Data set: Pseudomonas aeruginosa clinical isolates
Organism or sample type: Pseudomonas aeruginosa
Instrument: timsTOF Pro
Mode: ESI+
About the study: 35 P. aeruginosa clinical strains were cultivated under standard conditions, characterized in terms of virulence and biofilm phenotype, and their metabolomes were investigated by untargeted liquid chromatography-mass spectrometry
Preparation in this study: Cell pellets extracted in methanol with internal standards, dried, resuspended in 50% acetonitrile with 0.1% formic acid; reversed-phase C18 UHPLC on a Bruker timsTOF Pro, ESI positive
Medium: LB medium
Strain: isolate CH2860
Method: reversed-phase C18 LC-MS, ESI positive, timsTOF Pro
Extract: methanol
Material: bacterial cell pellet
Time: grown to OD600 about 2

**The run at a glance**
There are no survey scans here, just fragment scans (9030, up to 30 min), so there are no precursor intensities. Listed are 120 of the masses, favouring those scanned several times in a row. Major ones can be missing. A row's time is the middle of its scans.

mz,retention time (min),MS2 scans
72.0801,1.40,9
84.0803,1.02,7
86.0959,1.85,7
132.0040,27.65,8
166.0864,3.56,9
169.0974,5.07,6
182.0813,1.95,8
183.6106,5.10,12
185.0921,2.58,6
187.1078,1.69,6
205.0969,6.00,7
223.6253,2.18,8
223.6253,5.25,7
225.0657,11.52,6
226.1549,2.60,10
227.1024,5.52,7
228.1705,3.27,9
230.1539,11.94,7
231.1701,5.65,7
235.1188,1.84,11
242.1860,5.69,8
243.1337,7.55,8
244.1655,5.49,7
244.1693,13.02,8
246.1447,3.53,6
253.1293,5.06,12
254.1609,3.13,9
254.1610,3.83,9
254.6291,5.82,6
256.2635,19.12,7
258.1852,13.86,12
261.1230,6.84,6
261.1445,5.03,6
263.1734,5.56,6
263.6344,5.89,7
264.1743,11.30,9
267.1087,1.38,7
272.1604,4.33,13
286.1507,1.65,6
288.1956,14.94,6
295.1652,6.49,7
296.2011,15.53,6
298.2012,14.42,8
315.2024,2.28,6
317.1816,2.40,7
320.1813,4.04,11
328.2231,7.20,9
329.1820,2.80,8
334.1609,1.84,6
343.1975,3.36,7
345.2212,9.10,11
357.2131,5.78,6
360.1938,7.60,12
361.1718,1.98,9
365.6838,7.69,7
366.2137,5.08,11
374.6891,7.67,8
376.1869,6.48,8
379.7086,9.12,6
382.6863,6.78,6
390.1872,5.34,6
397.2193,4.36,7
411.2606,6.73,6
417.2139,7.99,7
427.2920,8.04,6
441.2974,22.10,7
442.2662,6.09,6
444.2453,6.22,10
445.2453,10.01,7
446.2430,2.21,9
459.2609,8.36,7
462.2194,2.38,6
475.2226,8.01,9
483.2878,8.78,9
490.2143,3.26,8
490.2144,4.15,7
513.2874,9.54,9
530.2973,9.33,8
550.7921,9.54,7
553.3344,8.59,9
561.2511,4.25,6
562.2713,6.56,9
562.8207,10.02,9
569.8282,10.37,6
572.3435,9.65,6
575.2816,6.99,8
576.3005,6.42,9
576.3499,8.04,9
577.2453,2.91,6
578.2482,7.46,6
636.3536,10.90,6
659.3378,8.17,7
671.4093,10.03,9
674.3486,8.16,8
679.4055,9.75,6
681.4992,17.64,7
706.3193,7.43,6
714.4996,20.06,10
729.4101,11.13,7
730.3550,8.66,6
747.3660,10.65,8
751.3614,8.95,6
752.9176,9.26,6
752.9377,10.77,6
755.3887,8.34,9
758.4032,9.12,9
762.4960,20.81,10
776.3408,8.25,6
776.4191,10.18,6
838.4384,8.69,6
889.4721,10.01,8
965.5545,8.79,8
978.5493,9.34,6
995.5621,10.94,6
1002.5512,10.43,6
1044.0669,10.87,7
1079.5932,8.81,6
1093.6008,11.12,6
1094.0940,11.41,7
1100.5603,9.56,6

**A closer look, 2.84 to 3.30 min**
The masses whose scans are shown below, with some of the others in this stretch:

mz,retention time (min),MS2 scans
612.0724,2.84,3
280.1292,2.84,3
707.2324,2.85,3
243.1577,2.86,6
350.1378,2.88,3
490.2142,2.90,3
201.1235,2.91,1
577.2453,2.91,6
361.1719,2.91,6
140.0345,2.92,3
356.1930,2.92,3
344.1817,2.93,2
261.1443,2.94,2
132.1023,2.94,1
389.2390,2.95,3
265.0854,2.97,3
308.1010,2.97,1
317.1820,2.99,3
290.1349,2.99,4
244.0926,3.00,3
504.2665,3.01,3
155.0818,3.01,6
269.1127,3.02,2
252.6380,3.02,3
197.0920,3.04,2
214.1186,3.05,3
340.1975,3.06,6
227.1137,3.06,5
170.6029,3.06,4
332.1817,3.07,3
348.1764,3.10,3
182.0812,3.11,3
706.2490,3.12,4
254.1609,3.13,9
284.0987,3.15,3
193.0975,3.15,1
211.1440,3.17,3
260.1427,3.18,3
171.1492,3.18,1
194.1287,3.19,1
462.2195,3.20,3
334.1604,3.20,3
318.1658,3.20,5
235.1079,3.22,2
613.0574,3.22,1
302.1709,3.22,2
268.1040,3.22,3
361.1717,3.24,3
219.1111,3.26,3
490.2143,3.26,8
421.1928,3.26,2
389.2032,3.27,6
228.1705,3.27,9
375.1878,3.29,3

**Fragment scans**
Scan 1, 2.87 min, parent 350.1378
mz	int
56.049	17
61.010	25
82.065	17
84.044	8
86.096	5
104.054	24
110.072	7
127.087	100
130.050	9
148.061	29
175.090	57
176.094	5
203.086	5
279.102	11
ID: Likely formula C13H23N3O6S ([M+H]+, ion C13H24N3O6S+). Class: Polypeptides.
Ranked candidates for C13H23N3O6S [M+H]+: Ala-Met-Glu, CSCCC(NC(=O)C(C)N)C(=O)NC(CCC(=O)O)C(=O)O: 0.44; other: 0.56
Peak formulas, by exact mass: 279.102: C10H19N2O5S+ (C3H5NO lost); 175.090: C7H15N2OS+; 148.061: C5H10NO4+; 130.050: C5H8NO3+; 127.087: C6H11N2O+; 110.072: C5H8N3+; 86.096: C5H12N+; 84.044: C4H6NO+; 82.065: C5H8N+; 61.010: C2H5S+; 56.049: C3H6N+

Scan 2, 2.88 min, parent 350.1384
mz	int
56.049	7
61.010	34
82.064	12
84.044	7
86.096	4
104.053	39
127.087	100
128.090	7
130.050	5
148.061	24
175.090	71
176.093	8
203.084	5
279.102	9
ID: Likely formula C13H23N3O6S ([M+H]+, ion C13H24N3O6S+). Class: Polypeptides.
Ranked candidates for C13H23N3O6S [M+H]+: Ala-Met-Glu, CSCCC(NC(=O)C(C)N)C(=O)NC(CCC(=O)O)C(=O)O: 0.44; other: 0.56
Peak formulas, by exact mass: 279.102: C10H19N2O5S+ (C3H5NO lost); 203.084: C8H15N2O2S+; 175.090: C7H15N2OS+; 148.061: C5H10NO4+; 130.050: C5H8NO3+; 127.087: C6H11N2O+; 104.053: C4H10NS+; 84.044: C4H6NO+; 82.064: C5H8N+; 61.010: C2H5S+; 56.049: C3H6N+

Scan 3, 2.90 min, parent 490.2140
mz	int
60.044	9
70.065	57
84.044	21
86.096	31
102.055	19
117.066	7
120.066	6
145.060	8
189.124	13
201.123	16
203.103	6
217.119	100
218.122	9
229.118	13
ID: Likely formula C19H31N5O10 ([M+H]+, ion C19H32N5O10+). Class: Polypeptides.
Peak formulas, by exact mass: 229.118: C10H17N2O4+; 217.119: C9H17N2O4+; 203.103: C8H15N2O4+; 201.123: C9H17N2O3+; 189.124: C8H17N2O3+; 145.060: C5H9N2O3+; 120.066: C4H10NO3+; 117.066: C4H9N2O2+; 102.055: C4H8NO2+; 86.096: C5H12N+; 84.044: C4H6NO+; 70.065: C4H8N+; 60.044: C2H6NO+

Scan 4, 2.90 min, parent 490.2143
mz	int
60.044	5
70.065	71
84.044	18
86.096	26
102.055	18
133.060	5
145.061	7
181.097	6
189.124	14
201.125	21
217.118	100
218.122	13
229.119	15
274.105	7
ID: Likely formula C19H31N5O10 ([M+H]+, ion C19H32N5O10+). Class: Polypeptides.
Peak formulas, by exact mass: 274.105: C10H16N3O6+; 229.119: C10H17N2O4+; 217.118: C9H17N2O4+; 189.124: C8H17N2O3+; 181.097: C9H13N2O2+; 145.061: C5H9N2O3+; 133.060: C4H9N2O3+; 102.055: C4H8NO2+; 86.096: C5H12N+; 84.044: C4H6NO+; 70.065: C4H8N+; 60.044: C2H6NO+

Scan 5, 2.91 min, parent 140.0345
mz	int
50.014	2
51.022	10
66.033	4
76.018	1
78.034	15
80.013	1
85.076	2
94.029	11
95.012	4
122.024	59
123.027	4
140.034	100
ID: Putatively 6-hydroxynicotinate (C6H5NO3, [M+H]+): c1cc(O)ncc1C(=O)O A positional isomer or stereoisomer could give the same spectrum. Class: Organoheterocyclic compounds > Pyridines and derivatives.
Peak formulas, by exact mass: 140.034: C6H6NO3+ precursor; 122.024: C6H4NO2+ (H2O lost); 94.029: C5H4NO+ (CH2O2 lost); 80.013: C4H2NO+ (C2H4O2 lost); 78.034: C5H4N+ (CH2O3 lost); 66.033: C4H4N+ (C2H2O3 lost); 51.022: C4H3+ (C2H3NO3 lost)

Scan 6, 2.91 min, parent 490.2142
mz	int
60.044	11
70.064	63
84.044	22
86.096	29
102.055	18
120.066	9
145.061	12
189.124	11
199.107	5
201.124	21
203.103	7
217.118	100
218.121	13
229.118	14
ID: Likely formula C19H31N5O10 ([M+H]+, ion C19H32N5O10+). Class: Polypeptides.
Peak formulas, by exact mass: 229.118: C10H17N2O4+; 217.118: C9H17N2O4+; 203.103: C8H15N2O4+; 201.124: C9H17N2O3+; 199.107: C9H15N2O3+; 189.124: C8H17N2O3+; 145.061: C5H9N2O3+; 120.066: C4H10NO3+; 102.055: C4H8NO2+; 86.096: C5H12N+; 84.044: C4H6NO+; 70.064: C4H8N+; 60.044: C2H6NO+

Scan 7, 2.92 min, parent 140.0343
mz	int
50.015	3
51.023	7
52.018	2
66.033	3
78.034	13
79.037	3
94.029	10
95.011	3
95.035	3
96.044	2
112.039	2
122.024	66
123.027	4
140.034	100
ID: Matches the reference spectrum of 6-hydroxynicotinate. Formula C6H5NO3, ion [M+H]+, structure O=C(O)c1ccc(O)nc1.
Peak formulas, by exact mass: 140.034: C6H6NO3+ precursor; 122.024: C6H4NO2+ (H2O lost); 94.029: C5H4NO+ (CH2O2 lost); 78.034: C5H4N+ (CH2O3 lost); 52.018: C3H2N+ (C3H4O3 lost); 51.023: C4H3+ (C2H3NO3 lost)

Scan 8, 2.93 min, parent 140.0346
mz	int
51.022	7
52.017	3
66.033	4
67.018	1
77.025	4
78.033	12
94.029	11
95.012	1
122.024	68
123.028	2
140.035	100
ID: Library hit: 6-hydroxynicotinate; C6H5NO3; [M+H]+; c1cc(C(=O)O)cnc1O. Regioisomers cannot be ruled out by MS2.
Peak formulas, by exact mass: 140.035: C6H6NO3+ precursor; 122.024: C6H4NO2+ (H2O lost); 95.012: C5H3O2+ (CH3NO lost); 94.029: C5H4NO+ (CH2O2 lost); 78.033: C5H4N+ (CH2O3 lost); 67.018: C4H3O+ (C2H3NO2 lost)

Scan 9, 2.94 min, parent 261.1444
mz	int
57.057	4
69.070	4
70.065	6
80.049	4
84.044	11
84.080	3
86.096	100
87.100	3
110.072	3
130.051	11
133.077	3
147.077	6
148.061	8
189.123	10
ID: Formula C11H20N2O5, ion [M+H]+. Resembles Leu-Glu (CC(C)CC(N)C(=O)NC(CCC(=O)O)C(=O)O) but not peak for peak; possibly an isomer.
Peak formulas, by exact mass: 148.061: C5H10NO4+; 147.077: C5H11N2O3+; 130.051: C5H8NO3+; 86.096: C5H12N+; 84.080: C5H10N+; 84.044: C4H6NO+; 70.065: C4H8N+; 69.070: C5H9+

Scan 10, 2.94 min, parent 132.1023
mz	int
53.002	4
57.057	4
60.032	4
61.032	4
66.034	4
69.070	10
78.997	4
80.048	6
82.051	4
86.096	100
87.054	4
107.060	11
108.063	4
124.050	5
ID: Ion formula C6H14NO2+; adduct and structure open. Class: Carboxylic acids and derivatives. Possibly formed in the source.
Peak formulas, by exact mass: 86.096: C5H12N+ (CH2O2 lost); 69.070: C5H9+ (CH5NO2 lost); 66.034: C4H4N+

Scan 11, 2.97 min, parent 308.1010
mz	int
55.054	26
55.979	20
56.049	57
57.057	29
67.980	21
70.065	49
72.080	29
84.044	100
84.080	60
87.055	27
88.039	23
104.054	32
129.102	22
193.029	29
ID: By mass alone: 88.039 C3H6NO2+, 87.055 C3H7N2O+, 84.044 C4H6NO+, 70.065 C4H8N+, 56.049 C3H6N+, 55.054 C4H7+. No formula scored well. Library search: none.

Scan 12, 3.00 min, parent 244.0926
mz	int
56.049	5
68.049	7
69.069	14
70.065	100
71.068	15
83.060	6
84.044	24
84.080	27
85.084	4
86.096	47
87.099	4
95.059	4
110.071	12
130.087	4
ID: Tentative composition C9H14N3O5+.
Peak formulas, by exact mass: 130.087: C6H12NO2+; 110.071: C5H8N3+; 86.096: C5H12N+; 84.080: C5H10N+; 84.044: C4H6NO+; 83.060: C4H7N2+; 70.065: C4H8N+; 69.069: C5H9+; 68.049: C4H6N+; 56.049: C3H6N+

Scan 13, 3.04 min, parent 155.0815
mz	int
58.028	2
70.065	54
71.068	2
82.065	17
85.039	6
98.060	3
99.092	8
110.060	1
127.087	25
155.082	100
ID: Ion formula C7H11N2O2+; adduct and structure open. Class: Carboxylic acids and derivatives. Possibly formed in the source.
Peak formulas, by exact mass: 155.082: C7H11N2O2+ precursor; 127.087: C6H11N2O+ (CO lost); 99.092: C5H11N2+ (C2O2 lost); 98.060: C5H8NO+ (C2H3NO lost); 85.039: C3H5N2O+ (C4H6O lost); 82.065: C5H8N+ (C2H3NO2 lost); 70.065: C4H8N+ (C3H3NO2 lost)

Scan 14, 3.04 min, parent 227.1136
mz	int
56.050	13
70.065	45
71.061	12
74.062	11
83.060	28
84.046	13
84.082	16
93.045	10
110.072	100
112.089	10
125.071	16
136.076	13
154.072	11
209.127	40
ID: Likely formula C9H14N4O3 ([M+H]+, ion C9H15N4O3+). Class: Carboxylic acids and derivatives.
Peak formulas, by exact mass: 136.076: C8H10NO+ (CH5N3O2 lost); 125.071: C6H9N2O+; 110.072: C5H8N3+; 93.045: C5H5N2+; 84.082: C5H10N+; 83.060: C4H7N2+; 71.061: C3H7N2+; 70.065: C4H8N+; 56.050: C3H6N+

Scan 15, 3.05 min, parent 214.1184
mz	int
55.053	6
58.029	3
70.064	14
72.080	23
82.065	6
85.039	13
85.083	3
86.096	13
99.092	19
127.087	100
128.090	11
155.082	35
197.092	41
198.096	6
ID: Likely formula C9H15N3O3 ([M+H]+, ion C9H16N3O3+).
Ranked candidates for C9H15N3O3 [M+H]+: 2-[(2S,5S)-3,6-dioxo-5-propan-2-ylpiperazin-2-yl]acetamide, CC(C)C1NC(=O)C(CC(N)=O)NC1=O (in silico): 0.19; other: 0.81
Peak formulas, by exact mass: 197.092: C9H13N2O3+ (NH3 lost); 155.082: C7H11N2O2+ (C2H5NO lost); 127.087: C6H11N2O+ (C3H5NO2 lost); 99.092: C5H11N2+; 86.096: C5H12N+; 85.039: C3H5N2O+; 82.065: C5H8N+; 72.080: C4H10N+; 70.064: C4H8N+

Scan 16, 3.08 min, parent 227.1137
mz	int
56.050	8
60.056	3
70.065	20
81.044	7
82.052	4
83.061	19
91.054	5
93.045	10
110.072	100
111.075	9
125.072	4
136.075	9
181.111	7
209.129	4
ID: Ion formula C9H15N4O3+; adduct and structure open. Class: Carboxylic acids and derivatives.
Peak formulas, by exact mass: 136.075: C8H10NO+ (CH5N3O2 lost); 110.072: C5H8N3+; 93.045: C5H5N2+; 91.054: C7H7+; 83.061: C4H7N2+; 81.044: C4H5N2+; 70.065: C4H8N+; 56.050: C3H6N+

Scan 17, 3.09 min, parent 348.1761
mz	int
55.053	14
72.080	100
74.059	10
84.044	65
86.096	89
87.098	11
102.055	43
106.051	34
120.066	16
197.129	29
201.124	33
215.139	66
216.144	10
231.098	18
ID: Likely formula C14H25N3O7 ([M+H]+, ion C14H26N3O7+). Class: Polypeptides.
Peak formulas, by exact mass: 231.098: C9H15N2O5+; 215.139: C10H19N2O3+; 201.124: C9H17N2O3+; 197.129: C10H17N2O2+; 120.066: C4H10NO3+; 106.051: C3H8NO3+; 102.055: C4H8NO2+; 86.096: C5H12N+; 84.044: C4H6NO+; 72.080: C4H10N+; 55.053: C4H7+

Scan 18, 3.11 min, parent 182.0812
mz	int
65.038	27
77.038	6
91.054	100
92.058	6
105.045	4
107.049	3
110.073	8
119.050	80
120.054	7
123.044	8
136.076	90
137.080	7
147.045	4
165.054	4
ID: [M+H]+, C9H11NO3, NC(Cc1ccc(O)cc1)C(=O)O, Tyrosine [level 2] Alternative with the same formula: 3-Hydroxyphenylalanine (NC(Cc1cccc(O)c1)C(=O)O).
Peak formulas, by exact mass: 165.054: C9H9O3+ (NH3 lost); 147.045: C9H7O2+ (H2O + NH3 lost); 136.076: C8H10NO+ (CH2O2 lost); 123.044: C7H7O2+ (C2H5NO lost); 119.050: C8H7O+ (CH5NO2 lost); 107.049: C7H7O+ (C2H5NO2 lost); 91.054: C7H7+ (C2H5NO3 lost); 77.038: C6H5+; 65.038: C5H5+

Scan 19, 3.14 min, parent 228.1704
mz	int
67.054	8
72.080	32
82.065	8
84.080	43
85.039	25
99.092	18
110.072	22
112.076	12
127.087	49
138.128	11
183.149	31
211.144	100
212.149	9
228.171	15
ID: Ion formula C11H22N3O2+; adduct and structure open. Class: Carboxylic acids and derivatives.
Ranked candidates for C11H21N3O2 [M+H]+: 3-(4-aminobutyl)-6-propan-2-ylpiperazine-2,5-dione, CC(C)C1NC(=O)C(CCCCN)NC1=O (in silico): 0.10; other: 0.90
Peak formulas, by exact mass: 228.171: C11H22N3O2+ precursor; 211.144: C11H19N2O2+ (NH3 lost); 183.149: C10H19N2O+ (CH3NO lost); 138.128: C9H16N+ (C2H6N2O2 lost); 127.087: C6H11N2O+; 112.076: C6H10NO+; 110.072: C5H8N3+; 99.092: C5H11N2+; 85.039: C3H5N2O+; 84.080: C5H10N+; 82.065: C5H8N+; 72.080: C4H10N+; 67.054: C5H7+

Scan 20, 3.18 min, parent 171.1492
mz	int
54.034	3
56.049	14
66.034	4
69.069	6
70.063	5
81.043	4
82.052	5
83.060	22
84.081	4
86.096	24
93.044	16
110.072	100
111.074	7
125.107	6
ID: Tentative composition C9H19N2O+.
Peak formulas, by exact mass: 125.107: C7H13N2+ (C2H6O lost); 86.096: C5H12N+ (C4H7NO lost); 83.060: C4H7N2+ (C5H12O lost); 69.069: C5H9+; 56.049: C3H6N+

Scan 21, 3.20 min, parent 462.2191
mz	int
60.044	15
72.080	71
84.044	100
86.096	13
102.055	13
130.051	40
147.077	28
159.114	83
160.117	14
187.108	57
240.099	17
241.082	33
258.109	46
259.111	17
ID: Likely formula C18H31N5O9 ([M+H]+, ion C18H32N5O9+).
Ranked candidates for C18H31N5O9 [M+H]+: CC(C)C(NC(=O)C(N)CO)C(=O)NC(CCC(=O)O)C(=O)NC(CCC(N)=O)C(=O)O (in silico): 0.13; other: 0.87
Peak formulas, by exact mass: 258.109: C10H16N3O5+; 241.082: C10H13N2O5+; 240.099: C10H14N3O4+; 187.108: C8H15N2O3+; 159.114: C7H15N2O2+; 147.077: C5H11N2O3+; 130.051: C5H8NO3+; 102.055: C4H8NO2+; 86.096: C5H12N+; 84.044: C4H6NO+; 72.080: C4H10N+; 60.044: C2H6NO+

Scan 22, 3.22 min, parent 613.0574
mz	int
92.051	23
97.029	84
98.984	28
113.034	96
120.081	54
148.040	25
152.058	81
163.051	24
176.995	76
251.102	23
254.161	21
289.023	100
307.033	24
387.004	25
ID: Tentative composition C18H23N4O16P2+. Class: Pyrimidine nucleotides.
Peak formulas, by exact mass: 251.102: C12H15N2O4+; 163.051: C8H7N2O2+; 120.081: C8H10N+; 113.034: C4H5N2O2+; 98.984: H4O4P+; 97.029: C5H5O2+

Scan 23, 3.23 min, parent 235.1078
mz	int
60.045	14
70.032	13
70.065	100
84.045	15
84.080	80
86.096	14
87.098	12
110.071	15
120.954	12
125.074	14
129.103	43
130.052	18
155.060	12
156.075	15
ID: Likely formula C12H14N2O3 ([M+H]+, ion C12H15N2O3+).
Peak formulas, by exact mass: 155.060: C10H7N2+; 130.052: C8H6N2+•; 84.080: C5H10N+; 84.045: C4H6NO+; 70.065: C4H8N+; 60.045: C2H6NO+

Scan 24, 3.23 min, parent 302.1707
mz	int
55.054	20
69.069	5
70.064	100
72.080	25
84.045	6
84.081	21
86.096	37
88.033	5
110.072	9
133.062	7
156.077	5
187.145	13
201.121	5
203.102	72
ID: Likely formula C13H23N3O5 ([M+H]+, ion C13H24N3O5+).
Peak formulas, by exact mass: 203.102: C8H15N2O4+ (C5H9NO lost); 187.145: C9H19N2O2+; 156.077: C6H10N3O2+; 86.096: C5H12N+; 84.081: C5H10N+; 84.045: C4H6NO+; 72.080: C4H10N+; 70.064: C4H8N+; 69.069: C5H9+; 55.054: C4H7+

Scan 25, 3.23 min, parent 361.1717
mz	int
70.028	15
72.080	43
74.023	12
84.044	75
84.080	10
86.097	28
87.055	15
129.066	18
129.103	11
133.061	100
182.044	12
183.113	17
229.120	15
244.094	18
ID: Likely formula C14H24N4O7 ([M+H]+, ion C14H25N4O7+).
Peak formulas, by exact mass: 244.094: C9H14N3O5+; 183.113: C9H15N2O2+; 182.044: C8H8NO4+; 133.061: C4H9N2O3+; 129.103: C6H13N2O+; 129.066: C5H9N2O2+; 87.055: C3H7N2O+; 86.097: C5H12N+; 84.044: C4H6NO+; 74.023: C2H4NO2+; 72.080: C4H10N+; 70.028: C3H4NO+

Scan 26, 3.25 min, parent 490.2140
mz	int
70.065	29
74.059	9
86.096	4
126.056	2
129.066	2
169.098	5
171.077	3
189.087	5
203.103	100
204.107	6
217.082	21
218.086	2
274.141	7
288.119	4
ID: Likely formula C19H31N5O10 ([M+H]+, ion C19H32N5O10+). Class: Polypeptides.
Peak formulas, by exact mass: 288.119: C11H18N3O6+; 274.141: C11H20N3O5+; 217.082: C8H13N2O5+; 203.103: C8H15N2O4+; 189.087: C7H13N2O4+; 169.098: C8H13N2O2+; 70.065: C4H8N+

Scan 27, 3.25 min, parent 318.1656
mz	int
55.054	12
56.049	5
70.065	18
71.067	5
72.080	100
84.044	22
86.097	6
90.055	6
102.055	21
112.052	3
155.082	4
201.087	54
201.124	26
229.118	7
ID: Likely formula C13H23N3O6 ([M+H]+, ion C13H24N3O6+). Class: Polypeptides.
Ranked candidates for C13H23N3O6 [M+H]+: Val-Glu-Ala, CC(NC(=O)C(CCC(=O)O)NC(=O)C(N)C(C)C)C(=O)O: 0.45; Val-Ala-Glu, CC(NC(=O)C(N)C(C)C)C(=O)NC(CCC(=O)O)C(=O)O: 0.07; other: 0.48
Peak formulas, by exact mass: 229.118: C10H17N2O4+ (C3H7NO2 lost); 201.124: C9H17N2O3+; 201.087: C8H13N2O4+; 155.082: C7H11N2O2+; 102.055: C4H8NO2+; 90.055: C3H8NO2+; 86.097: C5H12N+; 84.044: C4H6NO+; 72.080: C4H10N+; 70.065: C4H8N+; 56.049: C3H6N+; 55.054: C4H7+

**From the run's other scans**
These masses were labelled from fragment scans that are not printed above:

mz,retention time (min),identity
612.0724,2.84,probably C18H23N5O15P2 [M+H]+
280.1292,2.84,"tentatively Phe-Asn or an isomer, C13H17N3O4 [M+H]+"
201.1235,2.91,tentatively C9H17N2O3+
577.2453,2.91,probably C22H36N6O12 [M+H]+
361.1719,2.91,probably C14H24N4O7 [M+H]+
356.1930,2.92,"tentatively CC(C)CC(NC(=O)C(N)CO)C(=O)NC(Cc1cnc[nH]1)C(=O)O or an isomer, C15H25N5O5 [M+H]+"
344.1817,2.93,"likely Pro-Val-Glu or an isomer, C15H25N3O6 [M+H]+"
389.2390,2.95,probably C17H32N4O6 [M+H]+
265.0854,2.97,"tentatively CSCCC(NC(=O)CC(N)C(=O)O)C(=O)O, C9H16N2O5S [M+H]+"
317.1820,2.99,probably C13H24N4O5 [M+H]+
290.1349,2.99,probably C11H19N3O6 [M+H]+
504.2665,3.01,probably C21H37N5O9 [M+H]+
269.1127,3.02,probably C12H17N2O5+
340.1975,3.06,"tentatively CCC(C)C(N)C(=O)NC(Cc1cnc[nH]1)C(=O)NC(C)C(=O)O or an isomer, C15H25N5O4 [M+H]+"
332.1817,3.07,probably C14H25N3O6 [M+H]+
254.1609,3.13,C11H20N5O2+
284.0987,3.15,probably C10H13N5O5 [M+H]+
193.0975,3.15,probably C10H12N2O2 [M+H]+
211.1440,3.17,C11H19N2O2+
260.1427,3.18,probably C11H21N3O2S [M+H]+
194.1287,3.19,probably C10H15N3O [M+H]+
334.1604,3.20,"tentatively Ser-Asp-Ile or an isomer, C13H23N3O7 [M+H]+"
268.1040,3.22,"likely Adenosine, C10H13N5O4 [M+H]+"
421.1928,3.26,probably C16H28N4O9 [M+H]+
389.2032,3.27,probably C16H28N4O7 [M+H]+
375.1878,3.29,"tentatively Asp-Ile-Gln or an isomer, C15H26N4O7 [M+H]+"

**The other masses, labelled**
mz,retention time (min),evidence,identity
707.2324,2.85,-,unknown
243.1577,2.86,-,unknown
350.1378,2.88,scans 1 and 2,probably C13H23N3O6S [M+H]+
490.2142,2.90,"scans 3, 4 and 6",probably C19H31N5O10 [M+H]+
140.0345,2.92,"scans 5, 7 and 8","putatively 6-hydroxynicotinate, C6H5NO3 [M+H]+"
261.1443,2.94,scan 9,"tentatively Leu-Glu or an isomer, C11H20N2O5 [M+H]+"
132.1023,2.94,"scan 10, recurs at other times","C6H14NO2+ (perhaps background, or a peak's tail)"
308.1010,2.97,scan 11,unknown
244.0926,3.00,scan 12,tentatively C9H14N3O5+
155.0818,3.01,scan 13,C7H11N2O2+
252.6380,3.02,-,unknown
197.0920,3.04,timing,probably [M+H-NH3]+ of the molecule that gives 214.1186 (C9H15N3O3)
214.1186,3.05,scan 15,probably C9H15N3O3 [M+H]+
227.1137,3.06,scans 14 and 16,probably C9H14N4O3 [M+H]+
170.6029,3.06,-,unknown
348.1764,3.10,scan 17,probably C14H25N3O7 [M+H]+
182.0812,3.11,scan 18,"putatively Tyrosine or an isomer, C9H11NO3 [M+H]+"
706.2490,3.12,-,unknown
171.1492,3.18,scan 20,tentatively C9H19N2O+
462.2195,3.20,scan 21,probably C18H31N5O9 [M+H]+
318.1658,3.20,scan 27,probably C13H23N3O6 [M+H]+
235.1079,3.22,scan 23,probably C12H14N2O3 [M+H]+
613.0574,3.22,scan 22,tentatively C18H23N4O16P2+
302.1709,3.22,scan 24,probably C13H23N3O5 [M+H]+
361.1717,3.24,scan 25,probably C14H24N4O7 [M+H]+
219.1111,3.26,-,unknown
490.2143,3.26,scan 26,probably C19H31N5O10 [M+H]+
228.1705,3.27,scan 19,C11H22N3O2+

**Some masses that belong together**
- At 3.05 min, 2 masses probably come from one molecule, C9H15N3O3: 214.1186 [M+H]+ and 197.0920 [M+H-NH3]+.